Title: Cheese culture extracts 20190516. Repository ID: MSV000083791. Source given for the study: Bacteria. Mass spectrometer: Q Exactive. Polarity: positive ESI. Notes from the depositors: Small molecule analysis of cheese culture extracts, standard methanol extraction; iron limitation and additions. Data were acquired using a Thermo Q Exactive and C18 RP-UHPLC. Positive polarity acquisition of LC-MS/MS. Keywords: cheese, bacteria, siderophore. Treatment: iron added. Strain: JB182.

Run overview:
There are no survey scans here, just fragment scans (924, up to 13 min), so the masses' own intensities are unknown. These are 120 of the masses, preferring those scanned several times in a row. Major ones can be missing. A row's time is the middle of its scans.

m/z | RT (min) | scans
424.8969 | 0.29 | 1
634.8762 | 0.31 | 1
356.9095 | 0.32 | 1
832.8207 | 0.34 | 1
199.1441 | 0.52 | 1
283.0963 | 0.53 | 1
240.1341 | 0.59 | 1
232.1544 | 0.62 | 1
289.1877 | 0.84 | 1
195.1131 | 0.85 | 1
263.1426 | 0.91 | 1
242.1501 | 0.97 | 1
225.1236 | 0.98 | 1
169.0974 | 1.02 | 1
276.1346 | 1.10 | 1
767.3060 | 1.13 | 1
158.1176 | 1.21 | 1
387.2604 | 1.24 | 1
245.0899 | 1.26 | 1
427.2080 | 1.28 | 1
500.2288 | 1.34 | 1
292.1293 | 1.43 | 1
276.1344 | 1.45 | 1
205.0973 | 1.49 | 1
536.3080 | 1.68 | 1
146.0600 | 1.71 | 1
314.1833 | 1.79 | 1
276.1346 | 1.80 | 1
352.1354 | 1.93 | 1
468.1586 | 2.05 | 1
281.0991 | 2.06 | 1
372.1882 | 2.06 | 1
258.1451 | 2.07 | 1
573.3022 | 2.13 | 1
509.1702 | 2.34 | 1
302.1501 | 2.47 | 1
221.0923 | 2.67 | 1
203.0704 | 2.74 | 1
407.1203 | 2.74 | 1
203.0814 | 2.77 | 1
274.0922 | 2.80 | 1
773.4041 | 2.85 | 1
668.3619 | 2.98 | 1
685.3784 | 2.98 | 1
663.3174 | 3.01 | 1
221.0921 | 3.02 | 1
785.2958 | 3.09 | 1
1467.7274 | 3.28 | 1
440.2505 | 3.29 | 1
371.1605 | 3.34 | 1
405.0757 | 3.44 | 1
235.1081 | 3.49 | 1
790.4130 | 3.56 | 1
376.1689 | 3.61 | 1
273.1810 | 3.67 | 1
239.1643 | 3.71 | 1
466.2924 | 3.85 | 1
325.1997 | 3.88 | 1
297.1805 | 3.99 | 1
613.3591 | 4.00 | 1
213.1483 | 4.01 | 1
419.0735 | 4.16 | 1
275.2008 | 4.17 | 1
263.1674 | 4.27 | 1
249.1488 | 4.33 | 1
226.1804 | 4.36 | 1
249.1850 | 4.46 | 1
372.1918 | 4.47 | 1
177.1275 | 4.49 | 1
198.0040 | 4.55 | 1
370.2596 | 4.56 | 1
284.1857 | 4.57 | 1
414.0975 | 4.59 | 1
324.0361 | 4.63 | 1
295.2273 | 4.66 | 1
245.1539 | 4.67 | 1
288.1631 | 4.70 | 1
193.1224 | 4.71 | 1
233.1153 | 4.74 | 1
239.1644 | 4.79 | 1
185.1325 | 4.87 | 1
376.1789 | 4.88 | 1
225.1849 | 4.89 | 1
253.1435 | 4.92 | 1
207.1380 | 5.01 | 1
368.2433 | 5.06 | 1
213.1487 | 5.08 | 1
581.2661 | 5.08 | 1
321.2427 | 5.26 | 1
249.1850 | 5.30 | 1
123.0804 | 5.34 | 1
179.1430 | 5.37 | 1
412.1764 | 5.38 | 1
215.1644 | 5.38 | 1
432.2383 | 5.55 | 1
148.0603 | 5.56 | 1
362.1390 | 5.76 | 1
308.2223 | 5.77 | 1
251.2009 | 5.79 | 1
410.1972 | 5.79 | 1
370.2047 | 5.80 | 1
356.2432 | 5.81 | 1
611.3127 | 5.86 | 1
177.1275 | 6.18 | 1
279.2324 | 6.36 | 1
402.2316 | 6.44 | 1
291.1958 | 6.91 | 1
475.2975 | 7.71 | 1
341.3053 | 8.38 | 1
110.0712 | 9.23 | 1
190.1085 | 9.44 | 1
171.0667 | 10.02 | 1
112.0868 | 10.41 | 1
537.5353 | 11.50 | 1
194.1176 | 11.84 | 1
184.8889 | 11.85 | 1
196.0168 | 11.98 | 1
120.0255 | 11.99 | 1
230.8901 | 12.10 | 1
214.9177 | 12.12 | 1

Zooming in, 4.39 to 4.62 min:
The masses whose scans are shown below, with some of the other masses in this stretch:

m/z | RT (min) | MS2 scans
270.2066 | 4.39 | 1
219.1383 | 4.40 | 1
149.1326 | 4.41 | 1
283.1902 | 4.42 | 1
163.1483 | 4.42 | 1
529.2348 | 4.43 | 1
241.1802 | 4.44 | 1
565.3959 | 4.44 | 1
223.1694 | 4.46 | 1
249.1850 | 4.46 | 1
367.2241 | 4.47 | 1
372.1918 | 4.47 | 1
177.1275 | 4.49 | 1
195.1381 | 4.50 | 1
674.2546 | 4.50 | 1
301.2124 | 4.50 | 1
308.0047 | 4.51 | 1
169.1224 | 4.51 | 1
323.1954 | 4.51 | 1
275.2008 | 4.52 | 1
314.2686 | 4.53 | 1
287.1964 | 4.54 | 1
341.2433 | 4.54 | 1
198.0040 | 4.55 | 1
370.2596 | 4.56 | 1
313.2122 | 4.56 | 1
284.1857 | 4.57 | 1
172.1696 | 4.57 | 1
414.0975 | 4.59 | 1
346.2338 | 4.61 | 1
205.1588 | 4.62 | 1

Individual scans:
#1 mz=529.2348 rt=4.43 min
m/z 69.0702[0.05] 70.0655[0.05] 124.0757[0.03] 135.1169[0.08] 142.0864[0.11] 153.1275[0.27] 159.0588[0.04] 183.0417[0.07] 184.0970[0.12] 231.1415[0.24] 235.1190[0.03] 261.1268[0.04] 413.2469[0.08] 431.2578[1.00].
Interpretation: Precursor loses H3PO4 to 431.2578. Small ions: 153.1275 C10H17O+, 142.0864 C7H12NO2+, 135.1169 C10H15+. Formula: undetermined. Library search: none.

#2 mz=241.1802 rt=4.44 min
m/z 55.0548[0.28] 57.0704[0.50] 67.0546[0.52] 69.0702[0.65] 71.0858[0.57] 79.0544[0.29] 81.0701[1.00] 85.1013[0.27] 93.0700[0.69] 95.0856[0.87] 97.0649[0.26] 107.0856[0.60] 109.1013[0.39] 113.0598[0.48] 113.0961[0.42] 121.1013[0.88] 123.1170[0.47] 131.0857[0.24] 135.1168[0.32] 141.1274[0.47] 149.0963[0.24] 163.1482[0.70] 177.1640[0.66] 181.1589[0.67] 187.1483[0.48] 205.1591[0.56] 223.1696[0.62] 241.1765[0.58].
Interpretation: Precursor loses H2O to 223.1696, 2 H2O to 205.1591, C2H4O2 to 181.1589, CH2O2 + H2O to 177.1640. Small ions: 163.1482 C12H19+, 141.1274 C9H17O+, 135.1168 C10H15+, 123.1170 C9H15+, 121.1013 C9H13+, 113.0961 C7H13O+, 113.0598 C6H9O2+, 109.1013 C8H13+, 107.0856 C8H11+, 97.0649 C6H9O+, 95.0856 C7H11+, 93.0700 C7H9+, 85.1013 C6H13+, 81.0701 C6H9+, 79.0544 C6H7+, 71.0858 C5H11+, 69.0702 C5H9+, 67.0546 C5H7+, 57.0704 C4H9+, 55.0548 C4H7+. Formula: undetermined. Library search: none.

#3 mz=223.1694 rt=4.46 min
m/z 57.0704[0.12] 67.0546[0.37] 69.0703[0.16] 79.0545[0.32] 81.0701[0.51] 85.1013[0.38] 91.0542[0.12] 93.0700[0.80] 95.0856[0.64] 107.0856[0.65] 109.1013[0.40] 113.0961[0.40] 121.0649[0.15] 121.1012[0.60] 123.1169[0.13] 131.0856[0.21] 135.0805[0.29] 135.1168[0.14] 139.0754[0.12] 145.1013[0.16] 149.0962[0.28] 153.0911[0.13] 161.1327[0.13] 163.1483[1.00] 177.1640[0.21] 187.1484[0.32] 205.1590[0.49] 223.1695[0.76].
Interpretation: Composition C14H23O2+; not identified further. (p = 1.00).
Fragment ions:
  57.0704 C4H9+
  67.0546 C5H7+
  69.0703 C5H9+
  79.0545 C6H7+
  81.0701 C6H9+
  85.1013 C6H13+
  91.0542 C7H7+
  93.0700 C7H9+
  95.0856 C7H11+
  107.0856 C8H11+
  109.1013 C8H13+
  113.0961 C7H13O+
  121.0649 C8H9O+
  121.1012 C9H13+
  123.1169 C9H15+
  135.0805 C9H11O+
  135.1168 C10H15+
  139.0754 C8H11O2+
  145.1013 C11H13+
  149.0962 C10H13O+
  153.0911 C9H13O2+
  161.1327 C12H17+
  163.1483 C12H19+
  177.1640 C13H21+
  187.1484 C14H19+
  205.1590 C14H21O+
  223.1695 precursor

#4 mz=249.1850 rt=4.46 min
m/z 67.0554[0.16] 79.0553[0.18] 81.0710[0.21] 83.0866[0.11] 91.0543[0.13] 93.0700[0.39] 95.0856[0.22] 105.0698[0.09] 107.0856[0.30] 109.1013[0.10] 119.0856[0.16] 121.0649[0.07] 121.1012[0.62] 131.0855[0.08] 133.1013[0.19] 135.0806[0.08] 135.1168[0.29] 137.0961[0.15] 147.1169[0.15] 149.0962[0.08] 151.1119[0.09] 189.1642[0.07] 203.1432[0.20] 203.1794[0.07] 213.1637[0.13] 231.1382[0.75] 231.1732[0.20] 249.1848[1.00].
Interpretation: Composition C16H25O2+; not identified further. (p = 1.00).
Fragment ions:
  91.0543 C7H7+
  93.0700 C7H9+
  95.0856 C7H11+
  105.0698 C8H9+
  107.0856 C8H11+
  109.1013 C8H13+
  119.0856 C9H11+
  121.0649 C8H9O+
  121.1012 C9H13+
  131.0855 C10H11+
  133.1013 C10H13+
  135.0806 C9H11O+
  135.1168 C10H15+
  137.0961 C9H13O+
  147.1169 C11H15+
  149.0962 C10H13O+
  151.1119 C10H15O+
  189.1642 C14H21+
  203.1432 C14H19O+
  203.1794 C15H23+
  213.1637 C16H21+
  249.1848 precursor

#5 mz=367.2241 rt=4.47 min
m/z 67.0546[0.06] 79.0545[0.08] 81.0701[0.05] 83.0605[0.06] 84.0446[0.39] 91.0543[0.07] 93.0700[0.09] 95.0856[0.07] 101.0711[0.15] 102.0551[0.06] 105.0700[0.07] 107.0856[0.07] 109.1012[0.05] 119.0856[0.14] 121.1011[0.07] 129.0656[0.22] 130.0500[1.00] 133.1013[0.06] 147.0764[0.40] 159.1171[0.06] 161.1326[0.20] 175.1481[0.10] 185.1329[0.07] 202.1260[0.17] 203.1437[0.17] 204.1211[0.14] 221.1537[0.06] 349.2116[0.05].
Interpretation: Ion C19H31N2O5+, likely [M+H]+ of C19H30N2O5; structure open. (p = 0.76).
Fragment ions:
  67.0546 C5H7+
  79.0545 C6H7+
  81.0701 C6H9+
  83.0605 C4H7N2+
  84.0446 C4H6NO+
  91.0543 C7H7+
  93.0700 C7H9+
  95.0856 C7H11+
  101.0711 C4H9N2O+
  102.0551 C4H8NO2+
  105.0700 C8H9+
  107.0856 C8H11+
  109.1012 C8H13+
  119.0856 C9H11+
  121.1011 C9H13+
  129.0656 C5H9N2O2+
  130.0500 C5H8NO3+
  133.1013 C10H13+
  147.0764 C5H11N2O3+
  159.1171 C12H15+
  161.1326 C12H17+
  175.1481 C13H19+
  185.1329 C14H17+
  203.1437 C14H19O+
  221.1537 C14H21O2+
  349.2116 C19H29N2O4+

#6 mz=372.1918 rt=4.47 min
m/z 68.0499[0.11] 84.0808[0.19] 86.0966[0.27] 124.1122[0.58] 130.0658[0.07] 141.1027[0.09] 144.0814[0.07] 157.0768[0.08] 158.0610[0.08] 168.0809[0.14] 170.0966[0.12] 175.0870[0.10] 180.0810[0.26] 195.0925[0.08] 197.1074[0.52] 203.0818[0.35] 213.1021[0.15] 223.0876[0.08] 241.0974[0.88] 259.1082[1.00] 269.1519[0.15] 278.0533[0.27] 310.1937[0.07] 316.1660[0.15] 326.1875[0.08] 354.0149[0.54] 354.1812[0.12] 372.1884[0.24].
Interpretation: Composition C20H26N3O4+; not identified further. (p = 0.99).
Fragment ions:
  68.0499 C4H6N+
  84.0808 C5H10N+
  86.0966 C5H12N+
  124.1122 C8H14N+
  130.0658 C9H8N+
  141.1027 C7H13N2O+
  144.0814 C10H10N+
  157.0768 C10H9N2+
  158.0610 C10H8NO+
  168.0809 C12H10N+
  170.0966 C12H12N+
  175.0870 C10H11N2O+
  180.0810 C13H10N+
  195.0925 C13H11N2+
  197.1074 C13H13N2+
  203.0818 C11H11N2O2+
  213.1021 C13H13N2O+
  223.0876 C14H11N2O+
  241.0974 C14H13N2O2+
  259.1082 C14H15N2O3+
  269.1519 C16H19N3O+•
  316.1660 C17H22N3O3+
  326.1875 C19H24N3O2+
  354.1812 C20H24N3O3+
  372.1884 precursor

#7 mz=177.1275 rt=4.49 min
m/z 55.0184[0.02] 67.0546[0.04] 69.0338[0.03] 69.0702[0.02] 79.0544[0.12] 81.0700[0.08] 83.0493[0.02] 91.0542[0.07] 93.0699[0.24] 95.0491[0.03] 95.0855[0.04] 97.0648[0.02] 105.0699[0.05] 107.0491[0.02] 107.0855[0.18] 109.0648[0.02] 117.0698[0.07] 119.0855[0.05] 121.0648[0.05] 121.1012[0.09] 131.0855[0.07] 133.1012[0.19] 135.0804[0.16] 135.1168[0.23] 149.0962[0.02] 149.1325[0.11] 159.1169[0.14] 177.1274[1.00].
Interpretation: Composition C12H17O+; not identified further. (p = 1.00).
Fragment ions:
  55.0184 C3H3O+
  67.0546 C5H7+
  69.0338 C4H5O+
  69.0702 C5H9+
  79.0544 C6H7+
  81.0700 C6H9+
  83.0493 C5H7O+
  91.0542 C7H7+
  93.0699 C7H9+
  95.0491 C6H7O+
  95.0855 C7H11+
  97.0648 C6H9O+
  105.0699 C8H9+
  107.0491 C7H7O+
  107.0855 C8H11+
  109.0648 C7H9O+
  117.0698 C9H9+
  119.0855 C9H11+
  121.0648 C8H9O+
  121.1012 C9H13+
  131.0855 C10H11+
  133.1012 C10H13+
  135.0804 C9H11O+
  135.1168 C10H15+
  149.0962 C10H13O+
  149.1325 C11H17+
  159.1169 C12H15+
  177.1274 precursor

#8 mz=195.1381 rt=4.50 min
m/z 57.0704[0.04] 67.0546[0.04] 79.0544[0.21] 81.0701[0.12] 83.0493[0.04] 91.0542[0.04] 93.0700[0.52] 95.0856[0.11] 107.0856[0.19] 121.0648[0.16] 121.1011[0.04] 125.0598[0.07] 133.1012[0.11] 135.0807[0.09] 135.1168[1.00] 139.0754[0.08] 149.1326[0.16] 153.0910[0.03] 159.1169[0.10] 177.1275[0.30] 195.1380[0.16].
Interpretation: Composition C12H19O2+; not identified further. (p = 1.00).
Fragment ions:
  67.0546 C5H7+
  79.0544 C6H7+
  81.0701 C6H9+
  91.0542 C7H7+
  93.0700 C7H9+
  95.0856 C7H11+
  107.0856 C8H11+
  121.0648 C8H9O+
  125.0598 C7H9O2+
  133.1012 C10H13+
  135.0807 C9H11O+
  135.1168 C10H15+
  139.0754 C8H11O2+
  149.1326 C11H17+
  159.1169 C12H15+
  177.1275 C12H17O+
  195.1380 precursor

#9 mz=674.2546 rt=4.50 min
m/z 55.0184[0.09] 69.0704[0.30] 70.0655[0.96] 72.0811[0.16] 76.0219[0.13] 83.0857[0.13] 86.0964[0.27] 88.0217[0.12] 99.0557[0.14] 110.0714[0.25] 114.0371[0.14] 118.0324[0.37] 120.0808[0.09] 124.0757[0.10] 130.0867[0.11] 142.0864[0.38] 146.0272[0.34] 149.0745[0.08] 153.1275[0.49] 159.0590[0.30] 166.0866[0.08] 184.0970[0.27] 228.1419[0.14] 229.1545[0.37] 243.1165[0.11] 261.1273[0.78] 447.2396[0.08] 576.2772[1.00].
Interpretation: Precursor loses H3PO4 to 576.2772. Small ions: 166.0866 C9H12NO2+, 153.1275 C10H17O+, 142.0864 C7H12NO2+, 130.0867 C6H12NO2+, 124.0757 C7H10NO+, 120.0808 C8H10N+, 110.0714 C5H8N3+, 99.0557 C4H7N2O+, 86.0964 C5H12N+, 83.0857 C6H11+, 72.0811 C4H10N+, 70.0655 C4H8N+, 69.0704 C5H9+, 55.0184 C3H3O+. Often a marker: 110.0714 (histidine immonium), 86.0964 (leucine or isoleucine immonium), 70.0655 (proline immonium); isomers are possible. Formula: undetermined. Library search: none.

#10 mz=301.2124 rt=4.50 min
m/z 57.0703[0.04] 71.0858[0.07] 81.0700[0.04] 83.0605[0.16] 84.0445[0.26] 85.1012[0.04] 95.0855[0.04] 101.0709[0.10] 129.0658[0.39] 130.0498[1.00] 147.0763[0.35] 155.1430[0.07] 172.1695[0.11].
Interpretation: Level 2: Gln-C10:0 | C15H28N2O4 | [M+H]+ | CCCCCCCCCC(=O)NC(CCC(N)=O)C(=O)O A positional isomer or stereoisomer could give the same spectrum.
Fragment ions:
  57.0703 C4H9+ from *CCCC
  71.0858 C5H11+ from *CCCCC
  81.0700 C6H9+
  83.0605 C4H7N2+
  84.0445 C4H6NO+
  85.1012 C6H13+ from *CCCCCC
  95.0855 C7H11+
  101.0709 C4H9N2O+
  129.0658 C5H9N2O2+
  130.0498 C5H8NO3+ from *C(CCC(N)=O)C(=O)O
  147.0763 C5H11N2O3+ from *NC(CCC(N)=O)C(=O)O
  155.1430 C10H19O+ from *C(=O)CCCCCCCCC
  172.1695 C10H22NO+ from *NC(=O)CCCCCCCCC

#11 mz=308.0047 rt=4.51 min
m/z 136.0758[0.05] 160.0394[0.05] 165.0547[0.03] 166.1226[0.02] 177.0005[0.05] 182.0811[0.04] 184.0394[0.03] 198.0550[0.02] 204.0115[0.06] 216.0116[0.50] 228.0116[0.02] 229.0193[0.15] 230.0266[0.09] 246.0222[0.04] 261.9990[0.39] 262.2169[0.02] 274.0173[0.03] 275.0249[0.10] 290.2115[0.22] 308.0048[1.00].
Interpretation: Ion C13H10NO4S2+, likely [M+H]+ of C13H9NO4S2; structure open. (p = 0.93).
Fragment ions:
  160.0394 C9H6NO2+
  177.0005 C9H5O2S+
  184.0394 C11H6NO2+
  204.0115 C10H6NO2S+
  216.0116 C11H6NO2S+
  229.0193 C12H7NO2S+•
  230.0266 C12H8NO2S+
  246.0222 C12H8NO3S+
  261.9990 C12H8NO2S2+
  274.0173 C13H8NO4S+
  275.0249 C13H9NO4S+•
  308.0048 precursor

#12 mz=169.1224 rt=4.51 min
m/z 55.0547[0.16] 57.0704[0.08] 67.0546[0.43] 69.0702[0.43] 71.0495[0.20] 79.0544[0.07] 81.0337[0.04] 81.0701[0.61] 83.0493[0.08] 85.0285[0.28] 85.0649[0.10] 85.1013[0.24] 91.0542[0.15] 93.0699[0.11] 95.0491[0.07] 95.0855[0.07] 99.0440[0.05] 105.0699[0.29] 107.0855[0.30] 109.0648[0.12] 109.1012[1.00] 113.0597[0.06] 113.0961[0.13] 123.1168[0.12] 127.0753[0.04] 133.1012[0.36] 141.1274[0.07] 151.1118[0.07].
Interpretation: Composition C10H17O2+; not identified further. (p = 1.00).
Fragment ions:
  55.0547 C4H7+
  57.0704 C4H9+
  67.0546 C5H7+
  69.0702 C5H9+
  71.0495 C4H7O+
  79.0544 C6H7+
  81.0337 C5H5O+
  81.0701 C6H9+
  83.0493 C5H7O+
  85.0285 C4H5O2+
  85.0649 C5H9O+
  85.1013 C6H13+
  91.0542 C7H7+
  93.0699 C7H9+
  95.0491 C6H7O+
  95.0855 C7H11+
  99.0440 C5H7O2+
  105.0699 C8H9+
  107.0855 C8H11+
  109.0648 C7H9O+
  109.1012 C8H13+
  113.0597 C6H9O2+
  113.0961 C7H13O+
  123.1168 C9H15+
  127.0753 C7H11O2+
  133.1012 C10H13+
  141.1274 C9H17O+
  151.1118 C10H15O+

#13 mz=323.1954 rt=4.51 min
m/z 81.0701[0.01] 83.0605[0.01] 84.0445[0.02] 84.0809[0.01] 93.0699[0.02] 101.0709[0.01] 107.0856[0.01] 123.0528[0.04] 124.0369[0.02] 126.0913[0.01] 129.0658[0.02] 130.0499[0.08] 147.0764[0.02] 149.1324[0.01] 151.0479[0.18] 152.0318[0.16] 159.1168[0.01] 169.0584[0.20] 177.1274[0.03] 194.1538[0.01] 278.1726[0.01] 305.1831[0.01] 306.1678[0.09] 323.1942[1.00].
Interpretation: Appears at about the same time as scan 10, and the two masses fit one molecule, C15H28N2O4, as [M+H]+ there and [M+Na]+ here. So this ion is probably C15H28N2NaO4+.
Fragment ions:
  123.0528 C4H8N2NaO+
  124.0369 C4H7NNaO2+
  151.0479 C5H8N2NaO2+
  152.0318 C5H7NNaO3+
  169.0584 C5H10N2NaO3+
  278.1726 C14H25NNaO3+
  305.1831 C15H26N2NaO3+
  306.1678 C15H25NNaO4+
  323.1942 precursor

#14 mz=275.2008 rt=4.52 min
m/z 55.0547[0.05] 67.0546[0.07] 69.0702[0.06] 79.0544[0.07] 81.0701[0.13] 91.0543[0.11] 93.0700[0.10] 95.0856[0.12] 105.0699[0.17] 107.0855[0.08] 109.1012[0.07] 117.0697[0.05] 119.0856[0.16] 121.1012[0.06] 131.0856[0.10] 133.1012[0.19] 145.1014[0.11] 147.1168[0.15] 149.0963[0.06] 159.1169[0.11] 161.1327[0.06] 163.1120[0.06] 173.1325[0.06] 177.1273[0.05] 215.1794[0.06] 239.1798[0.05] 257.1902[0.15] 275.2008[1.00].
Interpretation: Composition C18H27O2+; not identified further. (p = 1.00). Likely class: Fatty Acyls.
Fragment ions:
  55.0547 C4H7+
  67.0546 C5H7+
  69.0702 C5H9+
  79.0544 C6H7+
  81.0701 C6H9+
  91.0543 C7H7+
  93.0700 C7H9+
  95.0856 C7H11+
  105.0699 C8H9+
  107.0855 C8H11+
  109.1012 C8H13+
  117.0697 C9H9+
  119.0856 C9H11+
  121.1012 C9H13+
  131.0856 C10H11+
  133.1012 C10H13+
  145.1014 C11H13+
  147.1168 C11H15+
  149.0963 C10H13O+
  159.1169 C12H15+
  161.1327 C12H17+
  163.1120 C11H15O+
  173.1325 C13H17+
  177.1273 C12H17O+
  215.1794 C16H23+
  239.1798 C18H23+
  257.1902 C18H25O+
  275.2008 precursor

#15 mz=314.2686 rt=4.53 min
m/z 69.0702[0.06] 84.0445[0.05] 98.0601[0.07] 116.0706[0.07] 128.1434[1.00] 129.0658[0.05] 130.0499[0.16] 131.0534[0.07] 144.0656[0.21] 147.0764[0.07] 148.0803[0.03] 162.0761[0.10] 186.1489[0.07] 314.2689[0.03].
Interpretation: Tentative composition C18H36NO3+. (p = 0.51).
Fragment ions:
  69.0702 C5H9+
  84.0445 C4H6NO+
  98.0601 C5H8NO+
  116.0706 C5H10NO2+
  128.1434 C8H18N+
  130.0499 C5H8NO3+
  144.0656 C6H10NO3+
  186.1489 C10H20NO2+
  314.2689 precursor

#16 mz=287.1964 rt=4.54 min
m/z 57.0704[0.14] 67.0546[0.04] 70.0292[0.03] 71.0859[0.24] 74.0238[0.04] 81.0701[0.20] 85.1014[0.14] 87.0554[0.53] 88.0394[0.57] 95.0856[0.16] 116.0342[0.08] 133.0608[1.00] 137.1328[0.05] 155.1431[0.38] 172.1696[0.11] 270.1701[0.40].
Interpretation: Ion C14H27N2O4+, likely [M+H]+ of C14H26N2O4; structure open. (p = 0.99). Likely class: Carboxylic acids and derivatives.
Fragment ions:
  57.0704 C4H9+
  67.0546 C5H7+
  71.0859 C5H11+
  74.0238 C2H4NO2+
  81.0701 C6H9+
  85.1014 C6H13+
  87.0554 C3H7N2O+
  88.0394 C3H6NO2+
  95.0856 C7H11+
  116.0342 C4H6NO3+
  133.0608 C4H9N2O3+
  137.1328 C10H17+
  155.1431 C10H19O+
  172.1696 C10H22NO+
  270.1701 C14H24NO4+
Candidates for C14H26N2O4 [M+H]+, with the chance of each:
  Asn-C10:0, CCCCCCCCCC(=O)NC(CC(N)=O)C(=O)O (in silico) (11%)
  2-amino-4-(decanoylamino)-4-oxobutanoic acid, CCCCCCCCCC(=O)NC(=O)CC(N)C(=O)O (3%)
  none of these (86%)

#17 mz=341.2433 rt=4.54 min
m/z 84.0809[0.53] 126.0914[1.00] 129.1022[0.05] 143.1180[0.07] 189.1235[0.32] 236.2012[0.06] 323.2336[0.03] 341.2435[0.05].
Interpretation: Ion C18H33N2O4+, likely [M+H]+ of C18H32N2O4; structure open. (p = 0.99). Likely class: Carboxylic acids and derivatives.
Fragment ions:
  84.0809 C5H10N+
  126.0914 C7H12NO+
  129.1022 C6H13N2O+
  143.1180 C7H15N2O+
  189.1235 C8H17N2O3+
  236.2012 C15H26NO+
  341.2435 precursor

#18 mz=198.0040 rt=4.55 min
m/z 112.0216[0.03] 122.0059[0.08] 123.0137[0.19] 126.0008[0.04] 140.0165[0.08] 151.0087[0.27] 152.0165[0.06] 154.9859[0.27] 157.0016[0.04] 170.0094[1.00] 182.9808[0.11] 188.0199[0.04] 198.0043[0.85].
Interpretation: Composition C8H8NOS2+; not identified further. (p = 0.98).
Fragment ions:
  122.0059 C6H4NS+
  123.0137 C6H5NS+•
  140.0165 C6H6NOS+
  151.0087 C7H5NOS+•
  152.0165 C7H6NOS+
  154.9859 C6H5NS2+•
  170.0094 C7H8NS2+
  182.9808 C7H5NOS2+•
  198.0043 precursor

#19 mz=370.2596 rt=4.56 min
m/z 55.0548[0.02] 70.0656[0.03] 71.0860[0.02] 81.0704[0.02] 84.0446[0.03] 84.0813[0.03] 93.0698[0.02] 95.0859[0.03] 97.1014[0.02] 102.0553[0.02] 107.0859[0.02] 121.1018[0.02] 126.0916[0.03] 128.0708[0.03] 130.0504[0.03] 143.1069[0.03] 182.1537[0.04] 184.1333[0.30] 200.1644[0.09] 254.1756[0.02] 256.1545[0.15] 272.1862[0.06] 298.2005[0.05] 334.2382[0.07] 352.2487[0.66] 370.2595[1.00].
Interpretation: C20H36NO5+ fits the precursor's mass; [M+H]+ of C20H35NO5. Structure not assigned.
Fragment ions:
  70.0656 C4H8N+
  84.0446 C4H6NO+
  95.0859 C7H11+
  126.0916 C7H12NO+
  128.0708 C6H10NO2+
  130.0504 C5H8NO3+
  143.1069 C8H15O2+
  182.1537 C11H20NO+
  184.1333 C10H18NO2+
  200.1644 C11H22NO2+
  256.1545 C13H22NO4+
  272.1862 C14H26NO4+
  298.2005 C16H28NO4+
  334.2382 C20H32NO3+
  352.2487 C20H34NO4+
  370.2595 precursor

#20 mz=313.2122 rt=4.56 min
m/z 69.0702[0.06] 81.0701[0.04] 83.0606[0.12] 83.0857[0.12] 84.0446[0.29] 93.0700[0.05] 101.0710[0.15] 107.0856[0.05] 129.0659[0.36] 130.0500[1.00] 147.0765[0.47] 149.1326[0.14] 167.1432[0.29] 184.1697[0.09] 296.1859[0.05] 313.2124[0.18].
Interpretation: Composition C16H29N2O4+; not identified further. (p = 1.00). Likely class: Carboxylic acids and derivatives.
Fragment ions:
  69.0702 C5H9+
  83.0606 C4H7N2+
  83.0857 C6H11+
  84.0446 C4H6NO+
  93.0700 C7H9+
  101.0710 C4H9N2O+
  107.0856 C8H11+
  129.0659 C5H9N2O2+
  130.0500 C5H8NO3+
  147.0765 C5H11N2O3+
  149.1326 C11H17+
  167.1432 C11H19O+
  184.1697 C11H22NO+
  296.1859 C16H26NO4+
  313.2124 precursor

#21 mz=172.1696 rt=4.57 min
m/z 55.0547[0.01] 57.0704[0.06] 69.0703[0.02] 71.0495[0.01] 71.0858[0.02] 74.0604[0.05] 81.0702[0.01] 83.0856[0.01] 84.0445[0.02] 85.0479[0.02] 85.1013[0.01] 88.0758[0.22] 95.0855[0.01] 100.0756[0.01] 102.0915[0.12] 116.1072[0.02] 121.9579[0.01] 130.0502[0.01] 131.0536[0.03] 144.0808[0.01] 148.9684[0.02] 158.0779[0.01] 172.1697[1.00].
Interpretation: Ion C10H22NO+, likely [M+H]+ of C10H21NO; structure open. (p = 0.98). Likely class: Fatty Acyls.
Fragment ions:
  57.0704 C4H9+
  69.0703 C5H9+
  71.0858 C5H11+
  74.0604 C3H8NO+
  88.0758 C4H10NO+
  100.0756 C5H10NO+
  102.0915 C5H12NO+
  116.1072 C6H14NO+
  172.1697 precursor
Candidates for C10H21NO [M+H]+, with the chance of each:
  Decanamide, CCCCCCCCCC(N)=O (58%)
  none of these (42%)

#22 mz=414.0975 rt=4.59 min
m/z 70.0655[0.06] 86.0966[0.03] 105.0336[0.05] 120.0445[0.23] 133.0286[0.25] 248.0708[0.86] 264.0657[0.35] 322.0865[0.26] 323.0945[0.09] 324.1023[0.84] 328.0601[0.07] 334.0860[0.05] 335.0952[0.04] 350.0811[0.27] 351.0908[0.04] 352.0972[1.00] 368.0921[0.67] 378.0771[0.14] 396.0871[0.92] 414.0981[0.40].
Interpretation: Composition C24H16NO6+; not identified further. (p = 0.96).
Fragment ions:
  105.0336 C7H5O+
  120.0445 C7H6NO+
  133.0286 C8H5O2+
  248.0708 C16H10NO2+
  264.0657 C16H10NO3+
  322.0865 C22H12NO2+
  324.1023 C22H14NO2+
  334.0860 C23H12NO2+
  350.0811 C23H12NO3+
  352.0972 C23H14NO3+
  368.0921 C23H14NO4+
  396.0871 C24H14NO5+
  414.0981 precursor

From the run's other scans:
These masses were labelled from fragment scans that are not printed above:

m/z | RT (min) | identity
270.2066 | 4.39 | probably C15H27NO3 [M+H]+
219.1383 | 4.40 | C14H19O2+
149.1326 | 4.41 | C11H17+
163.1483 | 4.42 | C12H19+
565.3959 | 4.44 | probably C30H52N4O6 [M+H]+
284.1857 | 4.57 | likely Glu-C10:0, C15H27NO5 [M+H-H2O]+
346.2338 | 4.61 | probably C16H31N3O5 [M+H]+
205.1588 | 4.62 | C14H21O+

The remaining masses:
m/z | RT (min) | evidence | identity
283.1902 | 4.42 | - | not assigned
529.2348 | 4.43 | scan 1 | not assigned
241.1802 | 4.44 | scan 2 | not assigned
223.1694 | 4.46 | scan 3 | C14H23O2+
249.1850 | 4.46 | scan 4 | C16H25O2+
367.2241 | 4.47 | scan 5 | probably C19H30N2O5 [M+H]+
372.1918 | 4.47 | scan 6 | C20H26N3O4+
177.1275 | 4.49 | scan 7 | C12H17O+
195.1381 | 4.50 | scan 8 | C12H19O2+
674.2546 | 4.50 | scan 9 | not assigned
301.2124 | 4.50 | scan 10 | putatively Gln-C10:0, C15H28N2O4 [M+H]+
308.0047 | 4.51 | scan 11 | probably C13H9NO4S2 [M+H]+
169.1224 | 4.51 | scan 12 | C10H17O2+
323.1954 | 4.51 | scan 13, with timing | probably [M+Na]+ of the molecule that gives 301.2124 (putatively Gln-C10:0)
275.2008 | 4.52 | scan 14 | C18H27O2+
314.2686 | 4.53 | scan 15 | tentatively C18H36NO3+
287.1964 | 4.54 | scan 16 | probably C14H26N2O4 [M+H]+
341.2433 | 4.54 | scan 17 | probably C18H32N2O4 [M+H]+
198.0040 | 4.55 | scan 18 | C8H8NOS2+
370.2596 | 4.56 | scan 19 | probably C20H35NO5 [M+H]+
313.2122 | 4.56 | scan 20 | C16H29N2O4+
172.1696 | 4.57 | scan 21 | probably C10H21NO [M+H]+
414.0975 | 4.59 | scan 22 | C24H16NO6+

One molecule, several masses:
- At 4.50 min, 2 masses probably come from one molecule, putatively Gln-C10:0 (C15H28N2O4): 301.2124 [M+H]+ and 323.1954 [M+Na]+.